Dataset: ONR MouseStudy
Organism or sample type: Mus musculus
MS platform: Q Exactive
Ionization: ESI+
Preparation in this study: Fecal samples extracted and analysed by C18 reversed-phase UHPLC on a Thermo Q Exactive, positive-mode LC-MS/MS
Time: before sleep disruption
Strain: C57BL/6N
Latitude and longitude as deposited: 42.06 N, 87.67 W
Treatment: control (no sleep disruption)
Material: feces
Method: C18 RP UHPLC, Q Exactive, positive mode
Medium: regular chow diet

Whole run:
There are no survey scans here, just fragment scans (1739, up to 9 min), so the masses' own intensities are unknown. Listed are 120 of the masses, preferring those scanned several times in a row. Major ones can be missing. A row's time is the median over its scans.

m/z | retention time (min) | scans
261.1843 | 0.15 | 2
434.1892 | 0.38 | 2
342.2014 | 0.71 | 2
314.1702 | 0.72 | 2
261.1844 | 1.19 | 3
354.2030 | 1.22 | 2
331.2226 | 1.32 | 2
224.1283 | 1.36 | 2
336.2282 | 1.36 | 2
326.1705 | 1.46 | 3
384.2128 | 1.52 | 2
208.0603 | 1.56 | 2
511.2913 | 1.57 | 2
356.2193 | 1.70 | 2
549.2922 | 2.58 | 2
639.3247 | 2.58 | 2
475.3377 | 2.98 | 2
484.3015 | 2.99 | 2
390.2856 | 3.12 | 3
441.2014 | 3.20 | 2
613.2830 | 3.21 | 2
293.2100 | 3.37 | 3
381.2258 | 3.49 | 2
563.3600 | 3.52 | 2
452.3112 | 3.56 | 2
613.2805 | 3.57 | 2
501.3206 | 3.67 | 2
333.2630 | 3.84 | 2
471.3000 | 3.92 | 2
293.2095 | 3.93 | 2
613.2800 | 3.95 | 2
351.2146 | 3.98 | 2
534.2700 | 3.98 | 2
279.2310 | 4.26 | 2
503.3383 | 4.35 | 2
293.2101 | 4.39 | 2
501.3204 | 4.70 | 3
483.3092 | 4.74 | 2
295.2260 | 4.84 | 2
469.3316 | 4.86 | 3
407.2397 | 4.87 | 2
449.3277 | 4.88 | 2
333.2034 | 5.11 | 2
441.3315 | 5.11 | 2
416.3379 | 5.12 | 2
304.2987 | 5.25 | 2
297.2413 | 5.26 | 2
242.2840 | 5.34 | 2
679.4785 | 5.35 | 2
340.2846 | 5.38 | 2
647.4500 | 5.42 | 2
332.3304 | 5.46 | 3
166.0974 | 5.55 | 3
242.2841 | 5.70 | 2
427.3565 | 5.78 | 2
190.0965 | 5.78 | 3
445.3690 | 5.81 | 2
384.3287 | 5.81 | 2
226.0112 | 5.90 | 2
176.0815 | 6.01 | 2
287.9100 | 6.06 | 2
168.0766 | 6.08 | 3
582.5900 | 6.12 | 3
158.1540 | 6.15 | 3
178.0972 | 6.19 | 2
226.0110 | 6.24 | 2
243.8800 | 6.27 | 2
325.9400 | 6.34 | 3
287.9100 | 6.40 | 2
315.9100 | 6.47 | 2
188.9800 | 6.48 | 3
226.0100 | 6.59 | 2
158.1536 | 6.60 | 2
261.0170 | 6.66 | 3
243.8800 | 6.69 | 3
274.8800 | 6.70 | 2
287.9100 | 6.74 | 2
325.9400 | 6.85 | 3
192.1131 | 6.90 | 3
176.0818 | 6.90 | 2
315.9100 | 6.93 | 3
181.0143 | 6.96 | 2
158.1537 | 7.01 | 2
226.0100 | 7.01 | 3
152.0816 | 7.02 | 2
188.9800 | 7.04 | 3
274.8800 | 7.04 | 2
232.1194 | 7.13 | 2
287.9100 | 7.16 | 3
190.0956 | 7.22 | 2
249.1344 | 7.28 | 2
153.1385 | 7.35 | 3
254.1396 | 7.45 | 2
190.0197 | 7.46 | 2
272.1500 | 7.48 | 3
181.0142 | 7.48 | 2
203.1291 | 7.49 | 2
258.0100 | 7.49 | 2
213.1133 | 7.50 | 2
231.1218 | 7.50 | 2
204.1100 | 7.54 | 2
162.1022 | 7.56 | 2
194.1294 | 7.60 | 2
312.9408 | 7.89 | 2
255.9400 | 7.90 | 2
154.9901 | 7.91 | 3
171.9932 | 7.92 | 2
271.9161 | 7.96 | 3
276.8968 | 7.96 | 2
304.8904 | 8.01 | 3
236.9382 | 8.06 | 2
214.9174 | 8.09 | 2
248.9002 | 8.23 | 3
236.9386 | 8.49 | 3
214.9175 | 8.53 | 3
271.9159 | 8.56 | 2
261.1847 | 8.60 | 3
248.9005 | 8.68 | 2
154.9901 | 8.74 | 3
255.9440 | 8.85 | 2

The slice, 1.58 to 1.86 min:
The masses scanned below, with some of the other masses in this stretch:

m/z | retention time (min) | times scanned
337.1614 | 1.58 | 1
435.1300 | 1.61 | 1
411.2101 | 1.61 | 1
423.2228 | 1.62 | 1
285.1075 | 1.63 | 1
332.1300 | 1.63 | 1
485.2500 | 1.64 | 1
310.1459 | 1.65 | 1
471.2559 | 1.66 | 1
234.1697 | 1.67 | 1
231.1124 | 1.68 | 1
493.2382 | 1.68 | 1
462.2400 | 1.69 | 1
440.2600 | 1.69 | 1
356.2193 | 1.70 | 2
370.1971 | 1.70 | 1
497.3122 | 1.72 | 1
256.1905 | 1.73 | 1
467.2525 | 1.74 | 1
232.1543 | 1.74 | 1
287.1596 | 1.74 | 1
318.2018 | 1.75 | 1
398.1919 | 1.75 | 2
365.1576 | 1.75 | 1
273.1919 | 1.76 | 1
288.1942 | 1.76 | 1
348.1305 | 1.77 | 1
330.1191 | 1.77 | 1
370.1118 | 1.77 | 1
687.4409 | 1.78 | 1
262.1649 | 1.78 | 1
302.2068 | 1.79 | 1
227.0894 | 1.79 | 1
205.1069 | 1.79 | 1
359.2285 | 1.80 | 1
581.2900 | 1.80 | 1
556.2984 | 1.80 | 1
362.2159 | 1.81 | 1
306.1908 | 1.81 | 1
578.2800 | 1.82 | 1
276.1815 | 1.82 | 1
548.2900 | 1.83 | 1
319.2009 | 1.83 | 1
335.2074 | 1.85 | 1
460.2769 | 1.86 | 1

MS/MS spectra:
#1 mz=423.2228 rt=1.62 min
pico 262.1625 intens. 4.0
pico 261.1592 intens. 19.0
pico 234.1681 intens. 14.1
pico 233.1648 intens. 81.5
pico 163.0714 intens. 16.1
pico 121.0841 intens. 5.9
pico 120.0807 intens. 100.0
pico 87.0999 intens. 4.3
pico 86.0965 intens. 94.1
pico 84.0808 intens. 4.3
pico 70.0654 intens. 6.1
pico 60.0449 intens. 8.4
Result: Ion C20H31N4O6+, likely [M+H]+ of C20H30N4O6; structure open. Class: Polypeptides.
Chance of each structure for C20H30N4O6 [M+H]+:
- CCC(C)C(NC(=O)C(N)Cc1ccccc1)C(=O)NC(CO)C(=O)NCC(=O)O (in silico): 0.18
- not listed: 0.82
Peaks:
- m/z 60.0449 C2H6NO+
- m/z 70.0654 C4H8N+
- m/z 84.0808 C5H10N+
- m/z 86.0965 C5H12N+
- m/z 120.0807 C8H10N+
- m/z 163.0714 C5H11N2O4+
- m/z 233.1648 C14H21N2O+ (loss of C6H10N2O5)
- m/z 261.1592 C15H21N2O2+ (loss of C5H10N2O4)

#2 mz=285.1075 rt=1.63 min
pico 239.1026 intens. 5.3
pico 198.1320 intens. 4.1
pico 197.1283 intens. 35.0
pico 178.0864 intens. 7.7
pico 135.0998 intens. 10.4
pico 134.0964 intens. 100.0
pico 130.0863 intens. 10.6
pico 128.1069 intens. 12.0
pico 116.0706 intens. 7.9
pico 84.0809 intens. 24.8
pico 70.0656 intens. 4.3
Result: Level 4: C12H16N2O6 | [M+H]+.
Peaks:
- m/z 70.0656 C4H8N+
- m/z 84.0809 C5H10N+
- m/z 116.0706 C5H10NO2+ (loss of C7H7NO4)
- m/z 128.1069 C7H14NO+ (loss of C5H3NO5)
- m/z 130.0863 C6H12NO2+ (loss of C6H5NO4)
- m/z 134.0964 C9H12N+ (loss of C3H5NO6)
- m/z 178.0864 C10H12NO2+ (loss of C2H5NO4)
- m/z 197.1283 C10H17N2O2+ (loss of C2O4)
- m/z 239.1026 C11H15N2O4+ (loss of CH2O2)

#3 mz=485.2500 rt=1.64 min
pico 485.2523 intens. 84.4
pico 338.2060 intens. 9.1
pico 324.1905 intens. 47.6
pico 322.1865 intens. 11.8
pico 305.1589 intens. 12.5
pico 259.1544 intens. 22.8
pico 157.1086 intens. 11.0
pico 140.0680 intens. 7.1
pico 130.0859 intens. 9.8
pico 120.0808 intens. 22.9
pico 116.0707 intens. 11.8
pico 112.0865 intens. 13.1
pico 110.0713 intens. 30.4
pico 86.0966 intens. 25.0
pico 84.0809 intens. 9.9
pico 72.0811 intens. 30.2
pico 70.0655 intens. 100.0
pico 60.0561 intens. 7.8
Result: [M+H]+ of C24H32N6O5; probably Arg-Phe-Tyr, NC(N)=NCCCC(N)C(=O)NC(Cc1ccccc1)C(=O)NC(Cc1ccc(O)cc1)C(=O)O or a near isomer. Class: Polypeptides.
Peaks:
- m/z 70.0655 C4H8N+
- m/z 72.0811 C4H10N+
- m/z 84.0809 C5H10N+
- m/z 86.0966 C5H12N+
- m/z 110.0713 C5H8N3+
- m/z 112.0865 C5H10N3+
- m/z 116.0707 C5H10NO2+
- m/z 120.0808 C8H10N+
- m/z 130.0859 C6H12NO2+
- m/z 157.1086 C6H13N4O+
- m/z 322.1865 C15H24N5O3+ (loss of C9H9NO2)
- m/z 324.1905 C16H26N3O4+ (loss of C8H7N3O)
- m/z 485.2523 C24H33N6O5+ (precursor)

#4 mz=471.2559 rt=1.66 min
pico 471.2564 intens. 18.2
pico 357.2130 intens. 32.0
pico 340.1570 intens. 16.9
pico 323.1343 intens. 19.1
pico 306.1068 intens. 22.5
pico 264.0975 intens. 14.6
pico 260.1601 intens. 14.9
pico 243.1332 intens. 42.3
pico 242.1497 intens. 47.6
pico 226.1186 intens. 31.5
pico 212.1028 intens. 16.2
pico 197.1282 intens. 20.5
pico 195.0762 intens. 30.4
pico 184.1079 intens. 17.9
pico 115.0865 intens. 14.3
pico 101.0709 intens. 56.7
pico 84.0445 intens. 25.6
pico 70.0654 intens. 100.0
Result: Ion C20H35N6O7+, likely [M+H]+ of C20H34N6O7; structure open.
Chance of each structure for C20H34N6O7 [M+H]+:
- CC(C)CC(NC(=O)C(CCC(N)=O)NC(=O)C1CCCN1C(=O)C(N)CC(N)=O)C(=O)O (in silico): 0.09
- CCC(C)C(NC(=O)C(CCC(N)=O)NC(=O)C1CCCN1C(=O)C(N)CC(N)=O)C(=O)O (in silico): 0.04
- not listed: 0.87
Peaks:
- m/z 70.0654 C4H8N+
- m/z 84.0445 C4H6NO+
- m/z 101.0709 C4H9N2O+
- m/z 115.0865 C5H11N2O+
- m/z 184.1079 C8H14N3O2+
- m/z 195.0762 C9H11N2O3+
- m/z 197.1282 C10H17N2O2+
- m/z 212.1028 C9H14N3O3+
- m/z 226.1186 C10H16N3O3+
- m/z 242.1497 C11H20N3O3+
- m/z 243.1332 C11H19N2O4+
- m/z 260.1601 C11H22N3O4+
- m/z 264.0975 C12H14N3O4+
- m/z 323.1343 C14H19N4O5+ (loss of C6H16N2O2)
- m/z 357.2130 C16H29N4O5+ (loss of C4H6N2O2)
- m/z 471.2564 C20H35N6O7+ (precursor)

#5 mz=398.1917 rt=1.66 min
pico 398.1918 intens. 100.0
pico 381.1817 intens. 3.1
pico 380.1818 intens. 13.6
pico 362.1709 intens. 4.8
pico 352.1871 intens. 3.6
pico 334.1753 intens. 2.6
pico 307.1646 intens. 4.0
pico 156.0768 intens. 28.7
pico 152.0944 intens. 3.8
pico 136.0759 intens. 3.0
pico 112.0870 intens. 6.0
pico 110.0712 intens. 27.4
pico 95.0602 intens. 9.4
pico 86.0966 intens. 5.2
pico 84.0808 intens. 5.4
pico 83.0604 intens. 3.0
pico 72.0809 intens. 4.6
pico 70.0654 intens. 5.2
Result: Ion C18H28N3O7+, likely [M+H]+ of C18H27N3O7; structure open.
Peaks:
- m/z 70.0654 C4H8N+
- m/z 72.0809 C4H10N+
- m/z 83.0604 C4H7N2+
- m/z 84.0808 C5H10N+
- m/z 86.0966 C5H12N+
- m/z 95.0602 C5H7N2+
- m/z 110.0712 C5H8N3+
- m/z 112.0870 C5H10N3+
- m/z 136.0759 C8H10NO+
- m/z 152.0944 C8H12N2O+•
- m/z 156.0768 C6H10N3O2+
- m/z 307.1646 C16H23N2O4+ (loss of C2H5NO3)
- m/z 334.1753 C17H24N3O4+ (loss of CH2O2 + H2O)
- m/z 352.1871 C17H26N3O5+ (loss of CH2O2)
- m/z 362.1709 C18H24N3O5+ (loss of 2 H2O)
- m/z 380.1818 C18H26N3O6+ (loss of H2O)
- m/z 398.1918 C18H28N3O7+ (precursor)

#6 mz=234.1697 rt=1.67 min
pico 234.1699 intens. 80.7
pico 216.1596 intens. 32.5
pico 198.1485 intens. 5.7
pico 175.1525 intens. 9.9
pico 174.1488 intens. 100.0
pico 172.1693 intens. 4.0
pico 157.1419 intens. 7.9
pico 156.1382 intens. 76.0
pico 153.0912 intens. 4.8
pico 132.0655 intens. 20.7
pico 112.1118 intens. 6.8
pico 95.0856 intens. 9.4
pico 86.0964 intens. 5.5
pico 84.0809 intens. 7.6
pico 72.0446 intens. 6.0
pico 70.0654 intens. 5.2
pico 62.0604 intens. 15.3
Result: Ion C11H24NO4+, likely [M+H]+ of C11H23NO4; structure open.
Chance of each structure for C11H23NO4 [M+H]+:
- CCCCCC(O)C(CC(=O)O)NCCO (in silico): 0.11
- not listed: 0.89
Peaks:
- m/z 62.0604 C2H8NO+ (loss of C9H16O3)
- m/z 70.0654 C4H8N+ (loss of C7H16O4)
- m/z 72.0446 C3H6NO+ (loss of C8H18O3)
- m/z 84.0809 C5H10N+ (loss of C6H14O4)
- m/z 86.0964 C5H12N+ (loss of C6H12O4)
- m/z 95.0856 C7H11+
- m/z 112.1118 C7H14N+ (loss of C4H10O4)
- m/z 132.0655 C5H10NO3+ (loss of C6H14O)
- m/z 153.0912 C9H13O2+
- m/z 156.1382 C9H18NO+ (loss of C2H6O3)
- m/z 172.1693 C10H22NO+ (loss of CH2O3)
- m/z 174.1488 C9H20NO2+ (loss of C2H4O2)
- m/z 198.1485 C11H20NO2+ (loss of 2 H2O)
- m/z 216.1596 C11H22NO3+ (loss of H2O)
- m/z 234.1699 C11H24NO4+ (precursor)

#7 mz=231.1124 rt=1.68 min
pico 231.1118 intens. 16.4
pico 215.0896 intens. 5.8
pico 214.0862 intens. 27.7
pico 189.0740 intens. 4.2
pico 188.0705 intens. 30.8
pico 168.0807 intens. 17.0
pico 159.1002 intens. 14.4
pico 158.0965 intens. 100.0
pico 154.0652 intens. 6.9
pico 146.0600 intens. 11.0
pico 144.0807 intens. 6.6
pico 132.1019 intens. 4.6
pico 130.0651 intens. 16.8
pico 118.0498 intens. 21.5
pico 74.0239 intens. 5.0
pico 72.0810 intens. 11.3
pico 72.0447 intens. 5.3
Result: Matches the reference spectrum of Tetrahydroharman-3-carboxylic acid. Formula C13H14N2O2, ion [M+H]+, structure CC1NC(C(=O)O)Cc2c1[nH]c1ccccc21.
Peaks:
- m/z 74.0239 C2H4NO2+ (loss of C11H11N)
- m/z 130.0651 C9H8N+ indolylmethyl (quinolinium)
- m/z 144.0807 C10H10N+ (loss of C3H5NO2)
- m/z 146.0600 C9H8NO+ (loss of C4H7NO)
- m/z 154.0652 C11H8N+ (loss of C2H7NO2)
- m/z 158.0965 C11H12N+ (loss of C2H3NO2)
- m/z 168.0807 C12H10N+ (loss of CH5NO2)
- m/z 188.0705 C11H10NO2+ (loss of C2H5N)
- m/z 214.0862 C13H12NO2+ (loss of NH3)
- m/z 231.1118 C13H15N2O2+ (precursor)

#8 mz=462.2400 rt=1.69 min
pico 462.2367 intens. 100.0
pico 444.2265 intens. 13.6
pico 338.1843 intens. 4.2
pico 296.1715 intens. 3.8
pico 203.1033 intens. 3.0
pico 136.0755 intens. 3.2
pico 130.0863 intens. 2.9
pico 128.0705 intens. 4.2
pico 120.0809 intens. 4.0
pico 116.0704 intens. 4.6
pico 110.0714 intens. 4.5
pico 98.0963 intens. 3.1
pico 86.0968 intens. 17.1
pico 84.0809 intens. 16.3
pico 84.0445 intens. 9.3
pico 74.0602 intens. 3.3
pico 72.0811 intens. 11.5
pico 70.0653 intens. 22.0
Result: Low-mass fragments fit 120.0809 C8H10N+, 116.0704 C5H10NO2+, 98.0963 C6H12N+, 86.0968 C5H12N+, 84.0809 C5H10N+, 84.0445 C4H6NO+, 74.0602 C3H8NO+, 72.0811 C4H10N+, 70.0653 C4H8N+. Possible markers: 120.0809 (phenylalanine immonium), 86.0968 (leucine or isoleucine immonium), 84.0809 (lysine or pipecolate immonium). Formula candidates: C27H32N3O4+ 0.26. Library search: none.

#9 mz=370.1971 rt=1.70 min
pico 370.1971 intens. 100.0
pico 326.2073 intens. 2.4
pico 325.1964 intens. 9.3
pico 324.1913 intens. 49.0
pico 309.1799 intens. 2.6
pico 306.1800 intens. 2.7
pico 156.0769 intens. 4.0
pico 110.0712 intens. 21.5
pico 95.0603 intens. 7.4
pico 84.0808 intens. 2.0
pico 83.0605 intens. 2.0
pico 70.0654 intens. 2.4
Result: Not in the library, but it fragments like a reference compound (O=C(O)C(Cc1cnc[nH]1)NC1CCCC1) offset by +146.0579 = +C6H10O4. (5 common, 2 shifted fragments) Formula C17H27N3O6, [M+H]+. Treat the relationship as a lead only.
Peaks:
- m/z 83.0605 C4H7N2+
- m/z 95.0603 C5H7N2+
- m/z 110.0712 C5H8N3+
- m/z 156.0769 C6H10N3O2+
- m/z 324.1913 C16H26N3O4+ (loss of CH2O2)
- m/z 326.2073 C16H28N3O4+ (loss of CO2)
- m/z 370.1971 C17H28N3O6+ (precursor)

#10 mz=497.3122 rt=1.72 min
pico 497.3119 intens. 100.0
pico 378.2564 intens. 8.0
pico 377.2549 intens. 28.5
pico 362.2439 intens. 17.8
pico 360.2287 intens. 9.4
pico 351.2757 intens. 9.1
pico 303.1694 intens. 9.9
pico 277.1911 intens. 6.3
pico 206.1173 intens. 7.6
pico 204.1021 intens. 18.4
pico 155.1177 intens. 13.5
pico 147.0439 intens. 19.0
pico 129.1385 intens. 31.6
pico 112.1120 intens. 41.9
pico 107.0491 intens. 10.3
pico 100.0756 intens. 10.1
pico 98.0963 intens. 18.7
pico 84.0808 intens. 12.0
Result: Ion C28H41N4O4+, likely [M+H]+ of C28H40N4O4; structure open.
Chance of each structure for C28H40N4O4 [M+H]+:
- O=C1CC(c2ccc(O)cc2)NCCCNCCCCN(C(=O)CCc2ccc(O)cc2)CCCN1 (in silico): 0.20
- not listed: 0.80
Peaks:
- m/z 84.0808 C5H10N+
- m/z 98.0963 C6H12N+
- m/z 100.0756 C5H10NO+
- m/z 107.0491 C7H7O+
- m/z 112.1120 C7H14N+
- m/z 129.1385 C7H17N2+
- m/z 147.0439 C9H7O2+
- m/z 155.1177 C8H15N2O+
- m/z 204.1021 C12H14NO2+
- m/z 206.1173 C12H16NO2+
- m/z 277.1911 C16H25N2O2+
- m/z 303.1694 C17H23N2O3+ (loss of C11H18N2O)
- m/z 351.2757 C19H35N4O2+ (loss of C9H6O2)
- m/z 360.2287 C20H30N3O3+ (loss of C8H11NO)
- m/z 362.2439 C20H32N3O3+ (loss of C8H9NO)
- m/z 377.2549 C20H33N4O3+ (loss of C8H8O)
- m/z 497.3119 C28H41N4O4+ (precursor)

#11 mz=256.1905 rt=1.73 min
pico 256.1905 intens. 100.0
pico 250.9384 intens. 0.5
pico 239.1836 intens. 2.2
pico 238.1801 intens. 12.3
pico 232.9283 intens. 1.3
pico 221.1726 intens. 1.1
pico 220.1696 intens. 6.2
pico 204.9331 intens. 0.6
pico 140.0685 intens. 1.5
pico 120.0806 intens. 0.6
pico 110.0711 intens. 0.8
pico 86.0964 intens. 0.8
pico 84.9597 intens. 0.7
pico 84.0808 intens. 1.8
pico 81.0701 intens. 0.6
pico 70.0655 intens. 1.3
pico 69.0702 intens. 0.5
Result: Ion C14H26NO3+, likely [M+H]+ of C14H25NO3; structure open.
Peaks:
- m/z 69.0702 C5H9+ (loss of C9H17NO3)
- m/z 70.0655 C4H8N+ (loss of C10H18O3)
- m/z 81.0701 C6H9+ (loss of C8H17NO3)
- m/z 84.0808 C5H10N+ (loss of C9H16O3)
- m/z 86.0964 C5H12N+ (loss of C9H14O3)
- m/z 120.0806 C8H10N+
- m/z 220.1696 C14H22NO+ (loss of 2 H2O)
- m/z 238.1801 C14H24NO2+ (loss of H2O)
- m/z 256.1905 C14H26NO3+ (precursor)

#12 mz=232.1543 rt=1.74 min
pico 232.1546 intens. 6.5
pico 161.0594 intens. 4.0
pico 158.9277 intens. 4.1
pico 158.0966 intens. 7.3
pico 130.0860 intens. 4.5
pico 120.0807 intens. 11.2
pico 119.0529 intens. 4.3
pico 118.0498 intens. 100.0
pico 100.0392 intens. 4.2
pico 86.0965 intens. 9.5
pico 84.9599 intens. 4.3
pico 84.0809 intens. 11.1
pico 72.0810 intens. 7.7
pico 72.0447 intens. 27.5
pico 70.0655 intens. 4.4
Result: Composition C11H22NO4+; not identified further. Class: Carboxylic acids and derivatives.
Peaks:
- m/z 70.0655 C4H8N+ (loss of C7H14O4)
- m/z 72.0447 C3H6NO+ (loss of C8H16O3)
- m/z 72.0810 C4H10N+ (loss of C7H12O4)
- m/z 84.0809 C5H10N+ (loss of C6H12O4)
- m/z 86.0965 C5H12N+ (loss of C6H10O4)
- m/z 100.0392 C4H6NO2+ (loss of C7H16O2)
- m/z 118.0498 C4H8NO3+ (loss of C7H14O)
- m/z 120.0807 C8H10N+
- m/z 130.0860 C6H12NO2+ (loss of C5H10O2)
- m/z 232.1546 C11H22NO4+ (precursor)

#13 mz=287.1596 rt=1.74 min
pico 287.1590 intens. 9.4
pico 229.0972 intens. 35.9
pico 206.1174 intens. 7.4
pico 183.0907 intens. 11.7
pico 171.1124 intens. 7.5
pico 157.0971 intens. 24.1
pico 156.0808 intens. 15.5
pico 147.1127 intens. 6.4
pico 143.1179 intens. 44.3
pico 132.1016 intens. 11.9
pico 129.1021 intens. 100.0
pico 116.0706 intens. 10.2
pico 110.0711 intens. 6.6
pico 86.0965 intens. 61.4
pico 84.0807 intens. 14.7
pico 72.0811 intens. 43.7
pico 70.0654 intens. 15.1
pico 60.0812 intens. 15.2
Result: Ion C13H23N2O5+, likely [M+H]+ of C13H22N2O5; structure open.
Peaks:
- m/z 60.0812 C3H10N+
- m/z 70.0654 C4H8N+
- m/z 72.0811 C4H10N+
- m/z 84.0807 C5H10N+
- m/z 86.0965 C5H12N+
- m/z 116.0706 C5H10NO2+ (loss of C8H13NO3)
- m/z 129.1021 C6H13N2O+ (loss of C7H10O4)
- m/z 132.1016 C6H14NO2+ (loss of C7H9NO3)
- m/z 143.1179 C7H15N2O+ (loss of C6H8O4)
- m/z 147.1127 C6H15N2O2+ (loss of C7H8O3)
- m/z 156.0808 C11H10N+
- m/z 157.0971 C7H13N2O2+ (loss of C6H10O3)
- m/z 171.1124 C8H15N2O2+ (loss of C5H8O3)
- m/z 183.0907 C12H11N2+
- m/z 206.1174 C12H16NO2+
- m/z 287.1590 C13H23N2O5+ (precursor)

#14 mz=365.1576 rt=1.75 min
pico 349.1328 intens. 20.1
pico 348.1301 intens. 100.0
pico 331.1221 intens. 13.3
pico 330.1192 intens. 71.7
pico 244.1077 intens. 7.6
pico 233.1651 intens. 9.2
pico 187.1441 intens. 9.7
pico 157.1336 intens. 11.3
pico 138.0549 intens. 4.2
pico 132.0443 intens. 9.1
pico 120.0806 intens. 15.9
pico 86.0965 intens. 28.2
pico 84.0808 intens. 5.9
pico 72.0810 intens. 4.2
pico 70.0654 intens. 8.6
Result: Losses from the precursor: NH3 to 348.1301, H2O + NH3 to 330.1192. Low-mass fragments fit 120.0806 C8H10N+, 86.0965 C5H12N+, 84.0808 C5H10N+, 70.0654 C4H8N+. Possible markers: 120.0806 (phenylalanine immonium), 86.0965 (leucine or isoleucine immonium). Formula candidates: C18H22N4NaO3+ 0.09. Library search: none.

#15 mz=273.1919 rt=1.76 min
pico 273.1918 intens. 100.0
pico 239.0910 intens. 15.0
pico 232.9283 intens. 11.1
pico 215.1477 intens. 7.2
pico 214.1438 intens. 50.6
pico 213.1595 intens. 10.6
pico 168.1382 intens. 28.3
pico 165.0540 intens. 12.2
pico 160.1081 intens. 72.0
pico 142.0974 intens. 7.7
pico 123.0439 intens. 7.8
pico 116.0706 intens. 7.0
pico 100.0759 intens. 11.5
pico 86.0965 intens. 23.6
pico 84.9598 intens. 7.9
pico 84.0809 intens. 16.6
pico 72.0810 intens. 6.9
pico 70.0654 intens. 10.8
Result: Ion C12H25N4O3+, likely [M+H]+ of C12H24N4O3; structure open. Class: Carboxylic acids and derivatives.
Chance of each structure for C12H24N4O3 [M+H]+:
- CCC(C)C(NC(=O)CCCCNC(=N)N)C(=O)O (in silico): 0.15
- CC(C)CC(NC(=O)CCCCNC(=N)N)C(=O)O (in silico): 0.03
- not listed: 0.82
Peaks:
- m/z 70.0654 C4H8N+
- m/z 72.0810 C4H10N+
- m/z 84.0809 C5H10N+ (loss of C7H15N3O3)
- m/z 86.0965 C5H12N+ (loss of C7H13N3O3)
- m/z 100.0759 C5H10NO+ (loss of C7H15N3O2)
- m/z 116.0706 C5H10NO2+ (loss of C7H15N3O)
- m/z 123.0439 C7H7O2+
- m/z 142.0974 C6H12N3O+ (loss of C6H13NO2)
- m/z 160.1081 C6H14N3O2+ (loss of C6H11NO)
- m/z 168.1382 C10H18NO+ (loss of C2H7N3O2)
- m/z 213.1595 C11H21N2O2+ (loss of CH4N2O)
- m/z 214.1438 C11H20NO3+ (loss of CH5N3)
- m/z 273.1918 C12H25N4O3+ (precursor)

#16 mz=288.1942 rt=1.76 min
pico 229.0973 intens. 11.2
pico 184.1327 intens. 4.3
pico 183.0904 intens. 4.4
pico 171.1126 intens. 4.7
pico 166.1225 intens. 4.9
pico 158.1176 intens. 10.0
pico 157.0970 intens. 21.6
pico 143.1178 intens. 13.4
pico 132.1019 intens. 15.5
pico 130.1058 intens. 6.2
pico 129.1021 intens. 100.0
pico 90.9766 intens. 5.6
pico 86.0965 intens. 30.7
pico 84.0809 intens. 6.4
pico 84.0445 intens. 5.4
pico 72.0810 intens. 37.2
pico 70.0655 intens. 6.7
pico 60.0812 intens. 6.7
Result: Ion C13H26N3O4+, likely [M+H]+ of C13H25N3O4; structure open. Class: Carboxylic acids and derivatives.
Chance of each structure for C13H25N3O4 [M+H]+:
- Gly-Val-Leu, CC(C)CC(NC(=O)C(NC(=O)CN)C(C)C)C(=O)O: 0.32
- Gly-Val-Ile, CCC(C)C(NC(=O)C(NC(=O)CN)C(C)C)C(=O)O: 0.07
- not listed: 0.61
Peaks:
- m/z 60.0812 C3H10N+
- m/z 70.0655 C4H8N+
- m/z 72.0810 C4H10N+
- m/z 84.0445 C4H6NO+
- m/z 84.0809 C5H10N+
- m/z 86.0965 C5H12N+
- m/z 129.1021 C6H13N2O+ (loss of C7H13NO3)
- m/z 132.1019 C6H14NO2+ (loss of C7H12N2O2)
- m/z 143.1178 C7H15N2O+ (loss of C6H11NO3)
- m/z 157.0970 C7H13N2O2+ (loss of C6H13NO2)
- m/z 158.1176 C8H16NO2+ (loss of C5H10N2O2)
- m/z 166.1225 C10H16NO+ (loss of C3H10N2O3)
- m/z 171.1126 C8H15N2O2+ (loss of C5H11NO2)
- m/z 184.1327 C10H18NO2+ (loss of C3H8N2O2)

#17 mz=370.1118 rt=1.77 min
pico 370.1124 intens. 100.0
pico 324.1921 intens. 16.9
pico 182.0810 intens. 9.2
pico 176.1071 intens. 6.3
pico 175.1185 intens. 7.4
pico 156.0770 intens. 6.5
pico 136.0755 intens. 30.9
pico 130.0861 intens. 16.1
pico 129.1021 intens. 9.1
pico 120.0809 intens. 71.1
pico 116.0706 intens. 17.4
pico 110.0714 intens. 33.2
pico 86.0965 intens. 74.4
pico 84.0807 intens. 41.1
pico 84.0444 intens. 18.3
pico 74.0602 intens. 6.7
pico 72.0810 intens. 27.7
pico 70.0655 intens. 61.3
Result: Low-mass fragments fit 120.0809 C8H10N+, 116.0706 C5H10NO2+, 86.0965 C5H12N+, 84.0807 C5H10N+, 84.0444 C4H6NO+, 74.0602 C3H8NO+, 72.0810 C4H10N+, 70.0655 C4H8N+. Possible markers: 120.0809 (phenylalanine immonium), 86.0965 (leucine or isoleucine immonium), 84.0807 (lysine or pipecolate immonium). No formula scored well. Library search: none.

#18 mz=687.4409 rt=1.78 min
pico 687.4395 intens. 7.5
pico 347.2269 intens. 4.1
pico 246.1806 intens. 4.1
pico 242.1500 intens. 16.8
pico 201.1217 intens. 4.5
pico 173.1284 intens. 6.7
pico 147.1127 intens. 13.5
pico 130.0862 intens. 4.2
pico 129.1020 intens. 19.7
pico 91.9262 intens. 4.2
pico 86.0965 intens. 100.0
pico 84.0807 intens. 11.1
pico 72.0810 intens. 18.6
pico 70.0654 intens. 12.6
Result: Ion C31H59N8O9+, likely [M+H]+ of C31H58N8O9; structure open. Class: Carboxylic acids and derivatives.
Chance of each structure for C31H58N8O9 [M+H]+:
- CCC(C)C(N)C(=O)NC(CCC(N)=O)C(=O)NC(C(=O)NC(C(=O)NC(C(=O)NC(CCCCN)C(=O)O)C(C)C)C(C)O)C(C)C (in silico): 0.10
- not listed: 0.90
Peaks:
- m/z 70.0654 C4H8N+
- m/z 72.0810 C4H10N+
- m/z 84.0807 C5H10N+
- m/z 86.0965 C5H12N+
- m/z 129.1020 C6H13N2O+
- m/z 130.0862 C6H12NO2+
- m/z 147.1127 C6H15N2O2+
- m/z 173.1284 C8H17N2O2+
- m/z 242.1500 C11H20N3O3+
- m/z 246.1806 C11H24N3O3+
- m/z 687.4395 C31H59N8O9+ (precursor)

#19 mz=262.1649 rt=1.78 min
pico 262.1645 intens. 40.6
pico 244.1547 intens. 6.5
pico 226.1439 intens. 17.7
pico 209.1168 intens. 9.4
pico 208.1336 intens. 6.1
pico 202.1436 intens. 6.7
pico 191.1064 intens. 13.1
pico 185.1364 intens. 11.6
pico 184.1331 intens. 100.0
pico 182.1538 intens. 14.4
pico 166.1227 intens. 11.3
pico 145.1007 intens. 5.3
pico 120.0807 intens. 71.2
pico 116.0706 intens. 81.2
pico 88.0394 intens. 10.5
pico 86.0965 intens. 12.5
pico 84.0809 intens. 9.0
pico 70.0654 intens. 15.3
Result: Ion C12H24NO5+, likely [M+H]+ of C12H23NO5; structure open.
Peaks:
- m/z 70.0654 C4H8N+ (loss of C8H16O5)
- m/z 84.0809 C5H10N+ (loss of C7H14O5)
- m/z 86.0965 C5H12N+ (loss of C7H12O5)
- m/z 88.0394 C3H6NO2+ (loss of C9H18O3)
- m/z 116.0706 C5H10NO2+ (loss of C7H14O3)
- m/z 120.0807 C8H10N+
- m/z 145.1007 C11H13+
- m/z 166.1227 C10H16NO+
- m/z 182.1538 C11H20NO+ (loss of CH4O4)
- m/z 184.1331 C10H18NO2+ (loss of C2H6O3)
- m/z 191.1064 C12H15O2+
- m/z 202.1436 C10H20NO3+ (loss of C2H4O2)
- m/z 208.1336 C12H18NO2+ (loss of 3 H2O)
- m/z 209.1168 C12H17O3+ (loss of 2 H2O + NH3)
- m/z 226.1439 C12H20NO3+ (loss of 2 H2O)
- m/z 244.1547 C12H22NO4+ (loss of H2O)
- m/z 262.1645 C12H24NO5+ (precursor)

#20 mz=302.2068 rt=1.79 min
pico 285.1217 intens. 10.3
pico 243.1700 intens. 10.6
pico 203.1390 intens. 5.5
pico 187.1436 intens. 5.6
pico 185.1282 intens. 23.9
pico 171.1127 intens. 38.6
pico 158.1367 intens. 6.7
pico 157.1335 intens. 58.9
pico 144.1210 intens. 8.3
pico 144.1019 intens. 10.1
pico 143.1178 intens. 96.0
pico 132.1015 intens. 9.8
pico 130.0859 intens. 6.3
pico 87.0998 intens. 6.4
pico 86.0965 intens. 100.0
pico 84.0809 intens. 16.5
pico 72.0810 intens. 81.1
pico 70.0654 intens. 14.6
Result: Ion C14H28N3O4+, likely [M+H]+ of C14H27N3O4; structure open.
Chance of each structure for C14H27N3O4 [M+H]+:
- Ala-Val-Ile, CCC(C)C(NC(=O)C(NC(=O)C(C)N)C(C)C)C(=O)O: 0.17
- Ala-Val-Leu, CC(C)CC(NC(=O)C(NC(=O)C(C)N)C(C)C)C(=O)O: 0.12
- not listed: 0.71
Peaks:
- m/z 70.0654 C4H8N+
- m/z 72.0810 C4H10N+
- m/z 84.0809 C5H10N+
- m/z 86.0965 C5H12N+
- m/z 130.0859 C6H12NO2+ (loss of C8H16N2O2)
- m/z 132.1015 C6H14NO2+ (loss of C8H14N2O2)
- m/z 143.1178 C7H15N2O+ (loss of C7H13NO3)
- m/z 144.1019 C7H14NO2+ (loss of C7H14N2O2)
- m/z 157.1335 C8H17N2O+ (loss of C6H11NO3)
- m/z 171.1127 C8H15N2O2+ (loss of C6H13NO2)
- m/z 185.1282 C9H17N2O2+ (loss of C5H11NO2)
- m/z 187.1436 C9H19N2O2+ (loss of C5H9NO2)
- m/z 203.1390 C9H19N2O3+ (loss of C5H9NO)
- m/z 243.1700 C12H23N2O3+ (loss of C2H5NO)

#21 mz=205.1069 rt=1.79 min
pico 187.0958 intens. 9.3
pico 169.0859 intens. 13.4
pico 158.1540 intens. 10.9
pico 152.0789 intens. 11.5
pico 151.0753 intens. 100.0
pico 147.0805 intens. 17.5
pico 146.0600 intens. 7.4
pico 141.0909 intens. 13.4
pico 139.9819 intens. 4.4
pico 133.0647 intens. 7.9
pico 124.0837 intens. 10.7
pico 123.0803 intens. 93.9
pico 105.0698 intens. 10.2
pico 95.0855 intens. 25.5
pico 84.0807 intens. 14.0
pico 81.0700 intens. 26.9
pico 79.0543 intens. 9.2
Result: Losses from the precursor: 2 H2O to 169.0859, 3 H2O to 151.0753, CH2O2 + H2O to 141.0909. Low-mass fragments fit 95.0855 C7H11+, 84.0807 C5H10N+, 81.0700 C6H9+. No formula scored well. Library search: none.

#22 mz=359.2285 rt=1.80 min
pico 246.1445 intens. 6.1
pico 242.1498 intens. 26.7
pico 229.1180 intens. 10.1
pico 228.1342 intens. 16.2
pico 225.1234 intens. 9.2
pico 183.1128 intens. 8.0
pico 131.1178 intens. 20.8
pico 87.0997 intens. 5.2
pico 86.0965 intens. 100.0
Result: Ion C16H31N4O5+, likely [M+H]+ of C16H30N4O5; structure open.
Chance of each structure for C16H30N4O5 [M+H]+:
- Ile-Gln-Val, CCC(C)C(N)C(=O)NC(CCC(N)=O)C(=O)NC(C(=O)O)C(C)C: 0.19
- Leu-Gln-Val, CC(C)CC(N)C(=O)NC(CCC(N)=O)C(=O)NC(C(=O)O)C(C)C: 0.11
- not listed: 0.70
Peaks:
- m/z 86.0965 C5H12N+
- m/z 131.1178 C6H15N2O+
- m/z 183.1128 C9H15N2O2+ (loss of C7H16N2O3)
- m/z 225.1234 C11H17N2O3+ (loss of C5H14N2O2)
- m/z 228.1342 C10H18N3O3+ (loss of C6H13NO2)
- m/z 229.1180 C10H17N2O4+ (loss of C6H14N2O)
- m/z 242.1498 C11H20N3O3+ (loss of C5H11NO2)
- m/z 246.1445 C10H20N3O4+ (loss of C6H11NO)

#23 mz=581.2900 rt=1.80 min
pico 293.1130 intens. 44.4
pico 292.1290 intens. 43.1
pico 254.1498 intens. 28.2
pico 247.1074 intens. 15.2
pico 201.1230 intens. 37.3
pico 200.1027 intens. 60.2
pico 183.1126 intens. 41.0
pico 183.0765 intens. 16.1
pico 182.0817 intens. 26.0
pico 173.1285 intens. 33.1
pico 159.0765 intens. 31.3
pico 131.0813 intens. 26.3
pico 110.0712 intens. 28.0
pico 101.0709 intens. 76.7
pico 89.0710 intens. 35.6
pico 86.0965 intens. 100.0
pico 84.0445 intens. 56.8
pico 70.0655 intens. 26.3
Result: Low-mass fragments fit 131.0813 C5H11N2O2+, 101.0709 C4H9N2O+, 89.0710 C3H9N2O+, 86.0965 C5H12N+, 84.0445 C4H6NO+, 70.0655 C4H8N+. Possible markers: 86.0965 (leucine or isoleucine immonium), 84.0445 (glutamate or glutamine fragment), 70.0655 (proline immonium). No formula scored well. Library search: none.

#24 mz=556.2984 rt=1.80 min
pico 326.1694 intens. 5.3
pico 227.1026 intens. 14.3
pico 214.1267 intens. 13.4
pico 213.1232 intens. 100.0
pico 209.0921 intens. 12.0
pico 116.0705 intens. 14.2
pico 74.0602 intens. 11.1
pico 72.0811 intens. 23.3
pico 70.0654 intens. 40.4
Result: Ion C25H42N5O9+, likely [M+H]+ of C25H41N5O9; structure open. Class: Polypeptides.
Chance of each structure for C25H41N5O9 [M+H]+:
- CC(=O)NC(C(=O)NC(C(=O)NC(C(=O)N1CCCC1C(=O)N1CCCC1C(=O)O)C(C)C)C(C)O)C(C)O (in silico): 0.20
- not listed: 0.80
Peaks:
- m/z 70.0654 C4H8N+
- m/z 72.0811 C4H10N+
- m/z 74.0602 C3H8NO+
- m/z 116.0705 C5H10NO2+
- m/z 209.0921 C10H13N2O3+
- m/z 213.1232 C10H17N2O3+
- m/z 227.1026 C10H15N2O4+
- m/z 326.1694 C15H24N3O5+

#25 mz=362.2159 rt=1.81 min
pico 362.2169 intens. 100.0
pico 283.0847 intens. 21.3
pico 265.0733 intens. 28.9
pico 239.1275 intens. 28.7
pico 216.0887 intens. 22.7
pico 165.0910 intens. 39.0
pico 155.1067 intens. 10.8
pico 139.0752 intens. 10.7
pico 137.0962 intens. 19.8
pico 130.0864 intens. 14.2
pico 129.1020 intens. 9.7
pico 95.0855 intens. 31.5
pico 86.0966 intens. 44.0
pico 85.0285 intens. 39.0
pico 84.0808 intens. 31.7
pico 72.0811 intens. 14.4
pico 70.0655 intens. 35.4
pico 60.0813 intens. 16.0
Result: Probably CAR 10:1;O3, C17H31NO7, as [M+H]+.
Peaks:
- m/z 60.0813 C3H10N+
- m/z 70.0655 C4H8N+
- m/z 72.0811 C4H10N+
- m/z 84.0808 C5H10N+
- m/z 85.0285 C4H5O2+
- m/z 86.0966 C5H12N+
- m/z 95.0855 C7H11+
- m/z 130.0864 C6H12NO2+
- m/z 137.0962 C9H13O+
- m/z 139.0752 C8H11O2+
- m/z 155.1067 C9H15O2+
- m/z 165.0910 C10H13O2+
- m/z 362.2169 C17H32NO7+ (precursor)

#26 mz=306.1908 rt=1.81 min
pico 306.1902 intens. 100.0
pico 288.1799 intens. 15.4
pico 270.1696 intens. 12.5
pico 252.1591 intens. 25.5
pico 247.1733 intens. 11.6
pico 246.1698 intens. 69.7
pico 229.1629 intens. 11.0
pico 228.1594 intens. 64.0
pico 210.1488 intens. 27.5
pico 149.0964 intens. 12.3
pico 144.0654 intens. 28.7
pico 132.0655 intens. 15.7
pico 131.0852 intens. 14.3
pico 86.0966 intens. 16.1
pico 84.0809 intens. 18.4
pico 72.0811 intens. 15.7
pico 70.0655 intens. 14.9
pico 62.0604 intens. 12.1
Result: Ion C14H28NO6+, likely [M+H]+ of C14H27NO6; structure open.
Peaks:
- m/z 62.0604 C2H8NO+
- m/z 70.0655 C4H8N+
- m/z 72.0811 C4H10N+
- m/z 84.0809 C5H10N+
- m/z 86.0966 C5H12N+
- m/z 131.0852 C10H11+
- m/z 132.0655 C5H10NO3+ (loss of C9H18O3)
- m/z 144.0654 C6H10NO3+ (loss of C8H18O3)
- m/z 149.0964 C10H13O+
- m/z 210.1488 C12H20NO2+
- m/z 228.1594 C12H22NO3+ (loss of C2H6O3)
- m/z 246.1698 C12H24NO4+ (loss of C2H4O2)
- m/z 252.1591 C14H22NO3+ (loss of 3 H2O)
- m/z 270.1696 C14H24NO4+ (loss of 2 H2O)
- m/z 288.1799 C14H26NO5+ (loss of H2O)
- m/z 306.1902 C14H28NO6+ (precursor)

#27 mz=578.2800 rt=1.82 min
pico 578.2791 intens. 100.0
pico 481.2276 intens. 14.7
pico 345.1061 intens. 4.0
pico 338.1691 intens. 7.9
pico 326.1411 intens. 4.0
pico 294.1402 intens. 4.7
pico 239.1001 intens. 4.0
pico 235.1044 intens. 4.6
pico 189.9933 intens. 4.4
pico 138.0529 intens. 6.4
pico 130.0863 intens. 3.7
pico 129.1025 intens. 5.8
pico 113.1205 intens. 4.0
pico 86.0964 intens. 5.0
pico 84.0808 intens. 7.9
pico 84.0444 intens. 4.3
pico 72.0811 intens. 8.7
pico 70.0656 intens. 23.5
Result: Comes out with scan 24, and the two masses fit one molecule, C25H41N5O9, as [M+H]+ there and [M+Na]+ here. The ion is then C25H41N5NaO9+.
Peaks:
- m/z 70.0656 C4H8N+
- m/z 72.0811 C4H10N+
- m/z 84.0444 C4H6NO+
- m/z 84.0808 C5H10N+
- m/z 86.0964 C5H12N+
- m/z 129.1025 C6H13N2O+
- m/z 130.0863 C6H12NO2+
- m/z 138.0529 C5H9NNaO2+
- m/z 326.1411 C11H21N5NaO5+
- m/z 578.2791 C25H41N5NaO9+ (precursor)

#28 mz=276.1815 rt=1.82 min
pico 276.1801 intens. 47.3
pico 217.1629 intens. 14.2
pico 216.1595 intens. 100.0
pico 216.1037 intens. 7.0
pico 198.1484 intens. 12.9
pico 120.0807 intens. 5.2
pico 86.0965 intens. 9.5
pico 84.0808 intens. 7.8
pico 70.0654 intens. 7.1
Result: Ion C13H26NO5+, likely [M+H]+ of C13H25NO5; structure open.
Peaks:
- m/z 70.0654 C4H8N+
- m/z 84.0808 C5H10N+ (loss of C8H16O5)
- m/z 86.0965 C5H12N+ (loss of C8H14O5)
- m/z 120.0807 C8H10N+
- m/z 198.1484 C11H20NO2+ (loss of C2H6O3)
- m/z 216.1595 C11H22NO3+ (loss of C2H4O2)
- m/z 276.1801 C13H26NO5+ (precursor)

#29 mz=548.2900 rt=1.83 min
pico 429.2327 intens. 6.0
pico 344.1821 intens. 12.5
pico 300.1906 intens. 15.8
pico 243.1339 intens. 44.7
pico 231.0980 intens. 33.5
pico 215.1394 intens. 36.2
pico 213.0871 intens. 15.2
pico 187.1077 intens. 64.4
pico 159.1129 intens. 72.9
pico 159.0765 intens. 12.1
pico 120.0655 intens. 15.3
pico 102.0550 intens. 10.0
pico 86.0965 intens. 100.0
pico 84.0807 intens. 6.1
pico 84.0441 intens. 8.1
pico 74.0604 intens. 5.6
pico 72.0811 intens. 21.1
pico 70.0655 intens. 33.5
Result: Ion C23H42N5O10+, likely [M+H]+ of C23H41N5O10; structure open. Class: Carboxylic acids and derivatives.
Chance of each structure for C23H41N5O10 [M+H]+:
- CC(C)CC(NC(=O)C(NC(=O)C(N)CO)C(C)C)C(=O)NC(CCC(=O)O)C(=O)NC(C(=O)O)C(C)O (in silico): 0.14
- not listed: 0.86
Peaks:
- m/z 70.0655 C4H8N+
- m/z 72.0811 C4H10N+
- m/z 74.0604 C3H8NO+
- m/z 84.0441 C4H6NO+
- m/z 84.0807 C5H10N+
- m/z 86.0965 C5H12N+
- m/z 102.0550 C4H8NO2+
- m/z 120.0655 C4H10NO3+
- m/z 159.0765 C6H11N2O3+
- m/z 159.1129 C7H15N2O2+
- m/z 187.1077 C8H15N2O3+
- m/z 213.0871 C9H13N2O4+
- m/z 215.1394 C10H19N2O3+
- m/z 231.0980 C9H15N2O5+
- m/z 243.1339 C11H19N2O4+
- m/z 300.1906 C14H26N3O4+
- m/z 344.1821 C15H26N3O6+
- m/z 429.2327 C19H33N4O7+ (loss of C4H9NO3)

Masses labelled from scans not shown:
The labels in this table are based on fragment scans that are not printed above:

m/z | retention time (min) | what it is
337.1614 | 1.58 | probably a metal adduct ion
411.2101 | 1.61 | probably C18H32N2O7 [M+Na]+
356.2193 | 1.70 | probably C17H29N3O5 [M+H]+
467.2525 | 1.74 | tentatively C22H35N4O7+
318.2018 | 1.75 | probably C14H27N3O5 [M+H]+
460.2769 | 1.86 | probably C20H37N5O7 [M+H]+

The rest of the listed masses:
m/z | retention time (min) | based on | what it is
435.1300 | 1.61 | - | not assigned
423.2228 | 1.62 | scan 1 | probably C20H30N4O6 [M+H]+
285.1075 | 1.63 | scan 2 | probably C12H16N2O6 [M+H]+
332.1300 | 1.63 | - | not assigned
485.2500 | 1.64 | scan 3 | likely Arg-Phe-Tyr or an isomer, C24H32N6O5 [M+H]+
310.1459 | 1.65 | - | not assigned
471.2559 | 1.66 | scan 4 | probably C20H34N6O7 [M+H]+
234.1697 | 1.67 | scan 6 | probably C11H23NO4 [M+H]+
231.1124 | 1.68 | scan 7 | putatively Tetrahydroharman-3-carboxylic acid, C13H14N2O2 [M+H]+
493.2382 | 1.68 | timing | probably [M+Na]+ of the molecule that gives 471.2559 (C20H34N6O7)
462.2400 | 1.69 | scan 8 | not assigned
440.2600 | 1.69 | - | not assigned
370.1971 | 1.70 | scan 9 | probably C17H27N3O6 [M+H]+
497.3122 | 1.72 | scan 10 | probably C28H40N4O4 [M+H]+
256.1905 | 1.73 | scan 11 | probably C14H25NO3 [M+H]+
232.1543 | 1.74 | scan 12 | C11H22NO4+
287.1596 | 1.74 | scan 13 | probably C13H22N2O5 [M+H]+
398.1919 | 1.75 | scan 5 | probably C18H27N3O7 [M+H]+
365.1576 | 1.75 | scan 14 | not assigned
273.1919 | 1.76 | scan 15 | probably C12H24N4O3 [M+H]+
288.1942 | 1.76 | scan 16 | probably C13H25N3O4 [M+H]+
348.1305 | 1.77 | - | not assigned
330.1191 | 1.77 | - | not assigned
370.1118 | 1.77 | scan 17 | not assigned
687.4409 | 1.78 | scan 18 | probably C31H58N8O9 [M+H]+
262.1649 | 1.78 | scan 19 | probably C12H23NO5 [M+H]+
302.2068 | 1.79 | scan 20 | probably C14H27N3O4 [M+H]+
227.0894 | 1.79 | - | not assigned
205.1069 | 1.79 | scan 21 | not assigned
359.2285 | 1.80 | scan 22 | probably C16H30N4O5 [M+H]+
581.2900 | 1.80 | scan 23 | not assigned
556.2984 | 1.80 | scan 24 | probably C25H41N5O9 [M+H]+
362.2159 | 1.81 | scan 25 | likely CAR 10:1;O3, C17H31NO7 [M+H]+
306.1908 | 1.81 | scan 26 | probably C14H27NO6 [M+H]+
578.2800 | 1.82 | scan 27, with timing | probably [M+Na]+ of the molecule that gives 556.2984 (C25H41N5O9)
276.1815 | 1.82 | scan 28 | probably C13H25NO5 [M+H]+
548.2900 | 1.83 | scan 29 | probably C23H41N5O10 [M+H]+
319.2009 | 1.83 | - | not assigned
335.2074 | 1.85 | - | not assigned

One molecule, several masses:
- At 1.66 min, 2 masses probably come from one molecule, C20H34N6O7: 471.2559 [M+H]+ and 493.2382 [M+Na]+.
- At 1.80 min, 2 masses probably come from one molecule, C25H41N5O9: 556.2984 [M+H]+ and 578.2800 [M+Na]+.